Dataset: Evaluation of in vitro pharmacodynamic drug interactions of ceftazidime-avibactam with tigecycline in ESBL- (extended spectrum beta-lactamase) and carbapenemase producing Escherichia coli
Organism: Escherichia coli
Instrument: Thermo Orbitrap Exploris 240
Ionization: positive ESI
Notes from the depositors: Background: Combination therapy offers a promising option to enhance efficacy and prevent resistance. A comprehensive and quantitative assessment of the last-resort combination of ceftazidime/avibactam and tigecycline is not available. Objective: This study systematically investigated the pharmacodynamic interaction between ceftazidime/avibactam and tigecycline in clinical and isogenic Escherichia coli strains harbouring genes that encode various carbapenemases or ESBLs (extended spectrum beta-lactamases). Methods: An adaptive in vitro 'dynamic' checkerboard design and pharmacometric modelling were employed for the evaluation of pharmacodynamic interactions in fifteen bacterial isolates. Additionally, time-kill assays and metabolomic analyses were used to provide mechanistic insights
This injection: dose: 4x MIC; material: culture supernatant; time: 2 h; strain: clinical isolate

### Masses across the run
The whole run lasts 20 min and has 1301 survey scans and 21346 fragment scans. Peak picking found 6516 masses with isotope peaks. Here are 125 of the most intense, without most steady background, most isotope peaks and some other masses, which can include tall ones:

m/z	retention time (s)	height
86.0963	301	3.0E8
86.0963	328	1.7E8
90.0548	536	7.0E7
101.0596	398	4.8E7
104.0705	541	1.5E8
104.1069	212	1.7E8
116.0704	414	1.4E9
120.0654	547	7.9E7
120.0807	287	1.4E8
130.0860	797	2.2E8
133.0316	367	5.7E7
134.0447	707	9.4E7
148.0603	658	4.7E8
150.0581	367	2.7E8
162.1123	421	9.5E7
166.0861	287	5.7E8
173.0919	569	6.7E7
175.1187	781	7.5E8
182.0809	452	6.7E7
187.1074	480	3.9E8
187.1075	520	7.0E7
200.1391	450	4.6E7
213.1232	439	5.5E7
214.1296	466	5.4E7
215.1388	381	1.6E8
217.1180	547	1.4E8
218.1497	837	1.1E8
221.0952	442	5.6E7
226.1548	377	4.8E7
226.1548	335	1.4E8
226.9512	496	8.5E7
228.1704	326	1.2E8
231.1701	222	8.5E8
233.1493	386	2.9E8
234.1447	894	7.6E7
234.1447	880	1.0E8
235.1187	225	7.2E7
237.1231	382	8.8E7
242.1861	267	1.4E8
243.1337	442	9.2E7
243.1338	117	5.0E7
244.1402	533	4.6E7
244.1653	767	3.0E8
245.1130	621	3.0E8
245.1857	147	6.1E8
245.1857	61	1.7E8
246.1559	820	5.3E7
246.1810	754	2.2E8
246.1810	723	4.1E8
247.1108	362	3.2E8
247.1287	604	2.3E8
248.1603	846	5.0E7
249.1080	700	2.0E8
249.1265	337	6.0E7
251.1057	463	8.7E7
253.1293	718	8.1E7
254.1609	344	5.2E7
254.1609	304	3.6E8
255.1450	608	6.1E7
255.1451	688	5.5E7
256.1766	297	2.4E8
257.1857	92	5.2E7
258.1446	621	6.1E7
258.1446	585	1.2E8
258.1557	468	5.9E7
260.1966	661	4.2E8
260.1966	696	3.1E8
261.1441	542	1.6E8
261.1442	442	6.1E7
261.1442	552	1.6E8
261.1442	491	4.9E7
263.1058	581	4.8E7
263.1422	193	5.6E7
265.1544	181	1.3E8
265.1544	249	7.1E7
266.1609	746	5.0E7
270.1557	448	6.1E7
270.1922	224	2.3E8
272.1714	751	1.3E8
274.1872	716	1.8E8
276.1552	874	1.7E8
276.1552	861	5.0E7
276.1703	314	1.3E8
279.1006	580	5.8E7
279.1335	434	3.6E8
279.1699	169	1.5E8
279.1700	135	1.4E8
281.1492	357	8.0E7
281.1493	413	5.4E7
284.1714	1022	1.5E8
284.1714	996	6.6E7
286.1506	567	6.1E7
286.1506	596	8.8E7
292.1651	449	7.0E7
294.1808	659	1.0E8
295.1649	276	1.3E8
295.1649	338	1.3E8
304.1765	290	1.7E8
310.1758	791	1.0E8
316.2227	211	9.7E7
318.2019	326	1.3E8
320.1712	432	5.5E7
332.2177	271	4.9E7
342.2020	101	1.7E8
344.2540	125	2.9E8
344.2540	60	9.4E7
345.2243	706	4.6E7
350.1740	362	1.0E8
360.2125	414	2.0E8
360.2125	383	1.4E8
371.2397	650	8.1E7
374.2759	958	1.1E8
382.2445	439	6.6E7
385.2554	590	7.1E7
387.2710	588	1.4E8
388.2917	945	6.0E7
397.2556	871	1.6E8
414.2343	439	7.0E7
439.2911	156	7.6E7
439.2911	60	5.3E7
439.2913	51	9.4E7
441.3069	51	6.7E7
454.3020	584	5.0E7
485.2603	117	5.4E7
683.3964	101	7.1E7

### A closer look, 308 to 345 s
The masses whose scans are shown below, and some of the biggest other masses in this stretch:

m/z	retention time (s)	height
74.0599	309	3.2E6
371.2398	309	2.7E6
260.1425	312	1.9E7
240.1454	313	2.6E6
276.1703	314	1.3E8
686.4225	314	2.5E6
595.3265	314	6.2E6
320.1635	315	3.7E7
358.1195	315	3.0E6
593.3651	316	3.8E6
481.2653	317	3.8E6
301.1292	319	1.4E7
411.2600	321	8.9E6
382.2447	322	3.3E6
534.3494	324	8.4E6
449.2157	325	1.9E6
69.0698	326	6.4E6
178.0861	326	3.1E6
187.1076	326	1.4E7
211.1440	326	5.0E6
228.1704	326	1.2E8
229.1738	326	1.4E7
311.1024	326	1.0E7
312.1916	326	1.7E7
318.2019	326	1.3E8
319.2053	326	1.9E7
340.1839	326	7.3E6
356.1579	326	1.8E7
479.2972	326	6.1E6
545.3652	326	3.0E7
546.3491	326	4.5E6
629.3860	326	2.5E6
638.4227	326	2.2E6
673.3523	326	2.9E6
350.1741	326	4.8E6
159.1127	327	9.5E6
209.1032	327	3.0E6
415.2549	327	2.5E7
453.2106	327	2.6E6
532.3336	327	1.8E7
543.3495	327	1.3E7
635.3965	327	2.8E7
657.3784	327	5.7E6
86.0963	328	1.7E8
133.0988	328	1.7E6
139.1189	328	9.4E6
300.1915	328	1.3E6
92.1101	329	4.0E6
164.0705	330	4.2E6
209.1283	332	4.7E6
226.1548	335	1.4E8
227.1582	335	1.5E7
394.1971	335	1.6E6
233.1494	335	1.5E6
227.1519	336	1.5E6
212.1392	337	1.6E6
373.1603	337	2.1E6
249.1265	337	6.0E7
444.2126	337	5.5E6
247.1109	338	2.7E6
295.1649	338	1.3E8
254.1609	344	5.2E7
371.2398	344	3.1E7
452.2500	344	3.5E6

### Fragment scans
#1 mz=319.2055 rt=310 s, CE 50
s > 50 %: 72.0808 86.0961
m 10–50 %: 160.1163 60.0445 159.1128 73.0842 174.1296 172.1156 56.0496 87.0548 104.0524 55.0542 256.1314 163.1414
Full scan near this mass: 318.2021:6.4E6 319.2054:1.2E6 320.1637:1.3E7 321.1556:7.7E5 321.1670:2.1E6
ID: Ion C14H28N3O5+, likely [M+H]+ of C14H27N3O5; structure open. The selected precursor is its M+1 isotope peak.

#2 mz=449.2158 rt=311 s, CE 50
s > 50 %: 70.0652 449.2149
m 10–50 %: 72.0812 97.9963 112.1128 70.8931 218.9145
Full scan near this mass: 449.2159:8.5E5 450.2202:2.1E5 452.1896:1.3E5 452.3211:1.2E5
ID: Likely CC(C)C(N)C(=O)NC(C(=O)N1CCCC1C(=O)N1CCCC1C(=O)O)C(C)C or a close isomer (C20H34N4O5, [M+K]+). Likely class: Polypeptides. Another ion of the same compound would help confirm this.
Annotated peaks:
m/z 70.0652 C4H8N+
m/z 72.0812 C4H10N+
m/z 112.1128 C7H14N+
m/z 449.2149 C20H34KN4O5+ precursor

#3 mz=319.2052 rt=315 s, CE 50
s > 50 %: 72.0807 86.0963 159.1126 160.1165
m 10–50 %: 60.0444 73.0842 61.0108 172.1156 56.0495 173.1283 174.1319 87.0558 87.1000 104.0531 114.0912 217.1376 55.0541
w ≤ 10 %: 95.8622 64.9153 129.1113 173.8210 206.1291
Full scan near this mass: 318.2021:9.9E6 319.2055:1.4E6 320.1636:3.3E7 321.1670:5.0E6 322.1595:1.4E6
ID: Ion C14H28N3O5+, likely [M+H]+ of C14H27N3O5; structure open. The selected precursor is its M+1 isotope peak.

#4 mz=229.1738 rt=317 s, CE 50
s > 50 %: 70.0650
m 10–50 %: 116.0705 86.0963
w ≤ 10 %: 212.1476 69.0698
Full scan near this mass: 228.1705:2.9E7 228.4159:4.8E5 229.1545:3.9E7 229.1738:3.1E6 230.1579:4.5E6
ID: Composition C11H22N3O2+; not identified further. The selected precursor is its M+1 isotope peak. The spectrum may be mixed.

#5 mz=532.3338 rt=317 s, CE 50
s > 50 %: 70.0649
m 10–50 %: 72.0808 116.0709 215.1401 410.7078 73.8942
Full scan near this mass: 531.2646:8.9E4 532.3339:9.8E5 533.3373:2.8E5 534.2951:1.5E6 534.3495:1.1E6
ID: Fragments with one fitting formula: 116.0709 C5H10NO2+, 72.0808 C4H10N+, 70.0649 C4H8N+. No confident formula. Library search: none.

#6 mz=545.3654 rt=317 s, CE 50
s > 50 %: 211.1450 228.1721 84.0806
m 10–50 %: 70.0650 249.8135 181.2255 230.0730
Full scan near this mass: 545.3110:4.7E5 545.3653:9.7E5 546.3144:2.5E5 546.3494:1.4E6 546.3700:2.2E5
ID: Fragments with one fitting formula: 84.0806 C5H10N+, 70.0650 C4H8N+. Candidate ion formulas, none certain: C23H54N4O8P+, score 0.23; C27H54N4O3PS+, score 0.16. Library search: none.

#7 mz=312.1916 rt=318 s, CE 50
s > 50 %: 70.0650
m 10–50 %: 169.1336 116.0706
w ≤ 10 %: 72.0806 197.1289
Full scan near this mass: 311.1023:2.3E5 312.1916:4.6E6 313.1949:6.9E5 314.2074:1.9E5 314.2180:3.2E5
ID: [M+H]+ of C15H25N3O4; a weak lead is Pro-Val-Pro, CC(C)C(NC(=O)C1CCCN1)C(=O)N1CCCC1C(=O)O or something close to it.
Annotated peaks:
m/z 70.0650 C4H8N+
m/z 72.0806 C4H10N+
m/z 116.0706 C5H10NO2+
m/z 169.1336 C9H17N2O+

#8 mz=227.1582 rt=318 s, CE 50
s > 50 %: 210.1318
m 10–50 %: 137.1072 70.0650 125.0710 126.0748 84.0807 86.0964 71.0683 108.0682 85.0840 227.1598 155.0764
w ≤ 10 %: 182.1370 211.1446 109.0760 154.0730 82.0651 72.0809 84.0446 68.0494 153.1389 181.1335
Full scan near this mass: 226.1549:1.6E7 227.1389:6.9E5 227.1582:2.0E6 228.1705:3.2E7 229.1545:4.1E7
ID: Ion C11H20N3O2+, likely [M+H]+ of C11H19N3O2; structure open. Likely class: Carboxylic acids and derivatives. The selected precursor is its M+1 isotope peak.

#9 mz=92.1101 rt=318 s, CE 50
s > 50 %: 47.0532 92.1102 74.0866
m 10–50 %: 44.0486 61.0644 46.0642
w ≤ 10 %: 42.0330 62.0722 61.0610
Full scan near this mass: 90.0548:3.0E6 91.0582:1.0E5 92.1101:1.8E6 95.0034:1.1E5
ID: Mass differences fit C2H7N to 47.0532. No confident formula. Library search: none.

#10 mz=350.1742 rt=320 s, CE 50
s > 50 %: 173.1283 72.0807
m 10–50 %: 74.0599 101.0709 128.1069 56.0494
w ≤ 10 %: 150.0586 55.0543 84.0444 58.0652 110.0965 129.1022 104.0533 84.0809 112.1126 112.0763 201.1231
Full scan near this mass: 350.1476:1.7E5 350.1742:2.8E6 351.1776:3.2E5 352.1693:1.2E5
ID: [M+H]+ of C14H27N3O5S; a weak lead is Thr-Val-Met, CSCCC(NC(=O)C(NC(=O)C(N)C(C)O)C(C)C)C(=O)O or something close to it. Likely class: Carboxylic acids and derivatives.
Annotated peaks:
m/z 55.0543 C4H7+
m/z 56.0494 C3H6N+
m/z 58.0652 C3H8N+
m/z 72.0807 C4H10N+
m/z 74.0599 C3H8NO+
m/z 84.0444 C4H6NO+
m/z 84.0809 C5H10N+
m/z 101.0709 C4H9N2O+
m/z 104.0533 C4H10NS+
m/z 110.0965 C7H12N+
m/z 112.1126 C7H14N+
m/z 128.1069 C7H14NO+
m/z 129.1022 C6H13N2O+
m/z 150.0586 C5H12NO2S+
m/z 173.1283 C8H17N2O2+

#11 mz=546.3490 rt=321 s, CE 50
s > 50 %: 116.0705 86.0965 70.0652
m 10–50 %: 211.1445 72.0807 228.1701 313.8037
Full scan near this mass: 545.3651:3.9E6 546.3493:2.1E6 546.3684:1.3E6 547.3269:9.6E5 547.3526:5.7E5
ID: Fragments with one fitting formula: 116.0705 C5H10NO2+, 86.0965 C5H12N+, 72.0807 C4H10N+, 70.0652 C4H8N+. No confident formula. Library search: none.

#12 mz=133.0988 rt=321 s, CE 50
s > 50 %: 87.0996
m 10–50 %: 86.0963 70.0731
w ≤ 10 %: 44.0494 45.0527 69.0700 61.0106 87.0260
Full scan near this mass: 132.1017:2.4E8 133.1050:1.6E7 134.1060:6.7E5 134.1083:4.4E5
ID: Fragments with one fitting formula: 86.0963 C5H12N+, 44.0494 C2H6N+. No confident formula. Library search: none. The spectrum may be mixed.

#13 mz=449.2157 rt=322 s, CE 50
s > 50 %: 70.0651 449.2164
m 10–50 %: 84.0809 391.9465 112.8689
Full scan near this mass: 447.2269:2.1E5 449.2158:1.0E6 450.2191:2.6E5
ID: [M+K]+ of C20H34N4O5; a weak lead is CC(C)C(N)C(=O)NC(C(=O)N1CCCC1C(=O)N1CCCC1C(=O)O)C(C)C or something close to it. Likely class: Polypeptides. Another ion of the same compound would help confirm this.
Annotated peaks:
m/z 70.0651 C4H8N+
m/z 84.0809 C5H10N+
m/z 449.2164 C20H34KN4O5+ precursor

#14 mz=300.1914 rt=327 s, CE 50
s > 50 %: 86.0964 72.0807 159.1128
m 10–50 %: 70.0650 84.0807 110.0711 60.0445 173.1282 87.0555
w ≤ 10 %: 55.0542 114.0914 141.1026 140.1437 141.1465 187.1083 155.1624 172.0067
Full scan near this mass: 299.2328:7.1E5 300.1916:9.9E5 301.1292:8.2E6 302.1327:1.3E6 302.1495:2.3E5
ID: Tentative composition C14H26N3O4+.
Annotated peaks:
m/z 55.0542 C4H7+
m/z 60.0445 C2H6NO+
m/z 70.0650 C4H8N+
m/z 72.0807 C4H10N+
m/z 84.0807 C5H10N+
m/z 86.0964 C5H12N+
m/z 87.0555 C3H7N2O+
m/z 110.0711 C5H8N3+
m/z 114.0914 C6H12NO+
m/z 140.1437 C9H18N+
m/z 141.1026 C7H13N2O+
m/z 159.1128 C7H15N2O2+
m/z 173.1282 C8H17N2O2+
m/z 187.1083 C8H15N2O3+

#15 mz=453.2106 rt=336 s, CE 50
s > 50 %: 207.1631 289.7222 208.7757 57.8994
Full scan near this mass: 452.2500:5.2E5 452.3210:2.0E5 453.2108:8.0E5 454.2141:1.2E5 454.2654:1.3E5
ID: Composition C19H34KN4O6+; not identified further. Another ion of the same compound would help confirm this. Some main peaks are unassigned, so the spectrum may be mixed.

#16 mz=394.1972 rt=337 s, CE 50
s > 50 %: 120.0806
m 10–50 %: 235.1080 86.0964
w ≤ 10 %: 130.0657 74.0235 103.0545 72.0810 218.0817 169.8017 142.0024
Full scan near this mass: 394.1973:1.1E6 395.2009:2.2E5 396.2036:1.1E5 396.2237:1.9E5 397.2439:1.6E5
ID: Ion C19H28N3O6+, likely [M+H]+ of C19H27N3O6; structure open. Likely class: Polypeptides.
Annotated peaks:
m/z 72.0810 C4H10N+
m/z 74.0235 C2H4NO2+
m/z 86.0964 C5H12N+
m/z 103.0545 C8H7+
m/z 120.0806 C8H10N+
m/z 130.0657 C9H8N+
m/z 218.0817 C12H12NO3+
m/z 235.1080 C12H15N2O3+

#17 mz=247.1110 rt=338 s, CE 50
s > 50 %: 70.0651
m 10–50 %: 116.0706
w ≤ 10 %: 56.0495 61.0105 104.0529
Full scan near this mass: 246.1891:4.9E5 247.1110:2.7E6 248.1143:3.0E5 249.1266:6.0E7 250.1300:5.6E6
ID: Likely Methionylproline, CSCCC(N)C(=O)N1CCCC1C(=O)O or a close isomer (C10H18N2O3S, [M+H]+).
Annotated peaks:
m/z 56.0495 C3H6N+
m/z 61.0105 C2H5S+
m/z 70.0651 C4H8N+
m/z 104.0529 C4H10NS+
m/z 116.0706 C5H10NO2+

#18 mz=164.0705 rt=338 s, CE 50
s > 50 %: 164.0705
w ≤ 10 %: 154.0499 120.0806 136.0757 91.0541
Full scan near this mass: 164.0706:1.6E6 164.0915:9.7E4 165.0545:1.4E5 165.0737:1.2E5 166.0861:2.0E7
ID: Ion C9H10NO2+, likely [M+H]+ of C9H9NO2; structure open.
Ranked candidates for C9H9NO2 [M+H]+:
2-cyclopropylpyridine-4-carboxylic acid, O=C(O)c1ccnc(C2CC2)c1 (13%)
none of these (87%)
Annotated peaks:
m/z 91.0541 C7H7+
m/z 120.0806 C8H10N+
m/z 136.0757 C8H10NO+
m/z 164.0705 C9H10NO2+ precursor

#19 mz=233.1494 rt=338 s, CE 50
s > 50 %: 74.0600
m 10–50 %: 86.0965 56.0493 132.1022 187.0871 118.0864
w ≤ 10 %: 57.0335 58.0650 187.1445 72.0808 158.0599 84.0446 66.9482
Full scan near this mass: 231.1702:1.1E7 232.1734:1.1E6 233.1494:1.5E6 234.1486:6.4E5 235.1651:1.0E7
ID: Ion C10H21N2O4+, likely [M+H]+ of C10H20N2O4; structure open. Likely class: Carboxylic acids and derivatives.
Annotated peaks:
m/z 56.0493 C3H6N+
m/z 57.0335 C3H5O+
m/z 58.0650 C3H8N+
m/z 72.0808 C4H10N+
m/z 74.0600 C3H8NO+
m/z 86.0965 C5H12N+
m/z 118.0864 C5H12NO2+
m/z 132.1022 C6H14NO2+
m/z 187.1445 C9H19N2O2+

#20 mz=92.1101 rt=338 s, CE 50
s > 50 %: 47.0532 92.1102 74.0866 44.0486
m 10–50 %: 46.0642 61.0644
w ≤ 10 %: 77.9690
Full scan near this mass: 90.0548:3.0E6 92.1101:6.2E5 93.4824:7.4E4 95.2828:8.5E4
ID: Mass differences fit C2H7N to 47.0532. No confident formula. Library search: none.

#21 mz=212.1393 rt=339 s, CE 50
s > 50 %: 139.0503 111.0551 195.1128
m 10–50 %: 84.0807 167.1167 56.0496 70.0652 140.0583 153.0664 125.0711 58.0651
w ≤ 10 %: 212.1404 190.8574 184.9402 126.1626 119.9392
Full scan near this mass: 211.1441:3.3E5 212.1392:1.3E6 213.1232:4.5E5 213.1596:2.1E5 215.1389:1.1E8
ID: Ion C10H18N3O2+, likely [M+H]+ of C10H17N3O2; structure open.
Annotated peaks:
m/z 56.0496 C3H6N+
m/z 58.0651 C3H8N+
m/z 70.0652 C4H8N+
m/z 84.0807 C5H10N+
m/z 111.0551 C5H7N2O+
m/z 125.0711 C6H9N2O+
m/z 139.0503 C6H7N2O2+
m/z 140.0583 C6H8N2O2+•
m/z 153.0664 C7H9N2O2+
m/z 195.1128 C10H15N2O2+
m/z 212.1404 C10H18N3O2+ precursor

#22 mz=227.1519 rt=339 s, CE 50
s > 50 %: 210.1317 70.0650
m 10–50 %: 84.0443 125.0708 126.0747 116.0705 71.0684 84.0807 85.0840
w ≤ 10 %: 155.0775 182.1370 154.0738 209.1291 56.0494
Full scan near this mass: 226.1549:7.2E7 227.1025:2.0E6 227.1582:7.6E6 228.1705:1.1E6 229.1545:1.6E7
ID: Fragments with one fitting formula: 125.0708 C6H9N2O+, 116.0705 C5H10NO2+, 84.0807 C5H10N+, 84.0443 C4H6NO+, 70.0650 C4H8N+. No confident formula. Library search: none. The spectrum may be mixed.

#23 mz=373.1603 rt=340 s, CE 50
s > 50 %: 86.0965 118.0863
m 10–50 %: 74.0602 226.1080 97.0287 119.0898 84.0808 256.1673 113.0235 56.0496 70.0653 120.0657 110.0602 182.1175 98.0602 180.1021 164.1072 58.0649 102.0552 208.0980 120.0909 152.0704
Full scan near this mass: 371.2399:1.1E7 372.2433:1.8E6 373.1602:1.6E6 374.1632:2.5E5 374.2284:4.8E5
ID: Fragments with one fitting formula: 164.1072 C10H14NO+, 152.0704 C8H10NO2+, 120.0657 C4H10NO3+, 118.0863 C5H12NO2+, 113.0235 C5H5O3+, 110.0602 C6H8NO+, 102.0552 C4H8NO2+, 98.0602 C5H8NO+, 97.0287 C5H5O2+, 86.0965 C5H12N+, 84.0808 C5H10N+, 74.0602 C3H8NO+, 70.0653 C4H8N+, 58.0649 C3H8N+, 56.0496 C3H6N+. No confident formula. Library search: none.

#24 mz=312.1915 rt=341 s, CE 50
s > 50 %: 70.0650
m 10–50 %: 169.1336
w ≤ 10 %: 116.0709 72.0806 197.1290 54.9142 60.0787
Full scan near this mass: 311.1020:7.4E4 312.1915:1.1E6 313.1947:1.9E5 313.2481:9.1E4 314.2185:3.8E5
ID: [M+H]+ of C15H25N3O4; a weak lead is Pro-Val-Pro, CC(C)C(NC(=O)C1CCCN1)C(=O)N1CCCC1C(=O)O or something close to it.
Annotated peaks:
m/z 70.0650 C4H8N+
m/z 72.0806 C4H10N+
m/z 116.0709 C5H10NO2+
m/z 169.1336 C9H17N2O+
m/z 197.1290 C10H17N2O2+

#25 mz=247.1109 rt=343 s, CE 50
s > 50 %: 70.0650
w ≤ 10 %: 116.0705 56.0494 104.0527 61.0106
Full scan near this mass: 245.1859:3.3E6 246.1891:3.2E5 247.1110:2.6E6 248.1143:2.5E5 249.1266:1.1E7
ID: Likely Methionylproline, CSCCC(N)C(=O)N1CCCC1C(=O)O or a close isomer (C10H18N2O3S, [M+H]+). Likely class: Carboxylic acids and derivatives.
Annotated peaks:
m/z 56.0494 C3H6N+
m/z 70.0650 C4H8N+
m/z 104.0527 C4H10NS+
m/z 116.0705 C5H10NO2+

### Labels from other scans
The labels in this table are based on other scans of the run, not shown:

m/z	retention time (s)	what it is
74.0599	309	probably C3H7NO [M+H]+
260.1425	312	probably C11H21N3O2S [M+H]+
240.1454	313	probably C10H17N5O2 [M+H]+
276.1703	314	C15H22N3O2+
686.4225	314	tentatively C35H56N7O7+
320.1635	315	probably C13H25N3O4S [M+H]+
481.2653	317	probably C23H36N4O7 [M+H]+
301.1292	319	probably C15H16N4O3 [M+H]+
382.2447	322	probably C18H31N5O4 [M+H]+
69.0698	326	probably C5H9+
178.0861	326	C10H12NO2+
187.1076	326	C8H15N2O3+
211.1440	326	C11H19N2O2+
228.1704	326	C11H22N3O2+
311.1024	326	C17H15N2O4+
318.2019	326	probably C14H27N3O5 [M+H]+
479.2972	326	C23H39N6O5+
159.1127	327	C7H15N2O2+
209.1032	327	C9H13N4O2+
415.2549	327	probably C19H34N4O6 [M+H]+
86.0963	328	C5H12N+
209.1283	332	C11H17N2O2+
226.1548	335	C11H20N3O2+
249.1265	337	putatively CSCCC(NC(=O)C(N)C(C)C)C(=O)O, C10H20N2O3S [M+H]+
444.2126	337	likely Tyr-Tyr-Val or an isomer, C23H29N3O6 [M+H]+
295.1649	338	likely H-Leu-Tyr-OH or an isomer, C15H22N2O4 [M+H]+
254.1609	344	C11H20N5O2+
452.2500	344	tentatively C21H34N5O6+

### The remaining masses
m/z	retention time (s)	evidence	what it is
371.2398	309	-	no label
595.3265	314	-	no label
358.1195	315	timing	probably [M+K]+ of the molecule that gives 320.1635 (C13H25N3O4S)
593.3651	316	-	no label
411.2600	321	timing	probably [M+H]+ of the molecule that gives 449.2157 (C20H34N4O5)
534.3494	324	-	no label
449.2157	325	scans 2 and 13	likely CC(C)C(N)C(=O)NC(C(=O)N1CCCC1C(=O)N1CCCC1C(=O)O)C(C)C or an isomer, C20H34N4O5 [M+K]+
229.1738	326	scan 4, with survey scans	probably an isotope peak of 228.1704
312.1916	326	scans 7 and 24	tentatively Pro-Val-Pro or an isomer, C15H25N3O4 [M+H]+
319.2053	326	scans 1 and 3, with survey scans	probably an isotope peak of 318.2019
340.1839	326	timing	probably [M+Na]+ of the molecule that gives 318.2019 (C14H27N3O5)
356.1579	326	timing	probably [M+K]+ of the molecule that gives 318.2019 (C14H27N3O5)
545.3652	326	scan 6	no label
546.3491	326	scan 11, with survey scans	probably an isotope peak of 543.3495
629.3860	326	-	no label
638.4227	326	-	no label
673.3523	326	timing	probably [2M+K]+ of the molecule that gives 318.2019 (C14H27N3O5)
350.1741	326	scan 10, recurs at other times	tentatively Thr-Val-Met or an isomer, C14H27N3O5S [M+H]+ (perhaps background, or a peak's tail)
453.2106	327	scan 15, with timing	probably [M+K]+ of the molecule that gives 415.2549 (C19H34N4O6)
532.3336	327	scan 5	no label
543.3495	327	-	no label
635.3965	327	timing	probably [2M+H]+ of the molecule that gives 318.2019 (C14H27N3O5)
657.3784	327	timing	probably [2M+Na]+ of the molecule that gives 318.2019 (C14H27N3O5)
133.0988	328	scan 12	no label
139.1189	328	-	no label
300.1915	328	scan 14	tentatively C14H26N3O4+
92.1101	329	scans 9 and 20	no label
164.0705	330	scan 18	probably C9H9NO2 [M+H]+
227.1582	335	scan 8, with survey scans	probably an isotope peak of 226.1548
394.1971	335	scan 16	probably C19H27N3O6 [M+H]+
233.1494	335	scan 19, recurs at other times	probably C10H20N2O4 [M+H]+ (perhaps background, or a peak's tail)
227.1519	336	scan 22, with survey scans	probably an isotope peak of 226.1548
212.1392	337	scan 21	probably C10H17N3O2 [M+H]+
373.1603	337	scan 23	no label
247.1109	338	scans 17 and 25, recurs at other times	likely Methionylproline or an isomer, C10H18N2O3S [M+H]+ (perhaps background, or a peak's tail)
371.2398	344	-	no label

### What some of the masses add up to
- At 315 s, 2 masses probably come from one molecule, C13H25N3O4S: 320.1635 [M+H]+ and 358.1195 [M+K]+.
- At 325 s, 2 masses probably come from one molecule, likely CC(C)C(N)C(=O)NC(C(=O)N1CCCC1C(=O)N1CCCC1C(=O)O)C(C)C or an isomer (C20H34N4O5): 449.2157 [M+K]+ and 411.2600 [M+H]+.
- At 326 s, 6 masses probably come from one molecule, C14H27N3O5: 318.2019 [M+H]+, 340.1839 [M+Na]+, 356.1579 [M+K]+, 635.3965 [2M+H]+, 657.3784 [2M+Na]+ and 673.3523 [2M+K]+.
- At 327 s, 2 masses probably come from one molecule, C19H34N4O6: 415.2549 [M+H]+ and 453.2106 [M+K]+.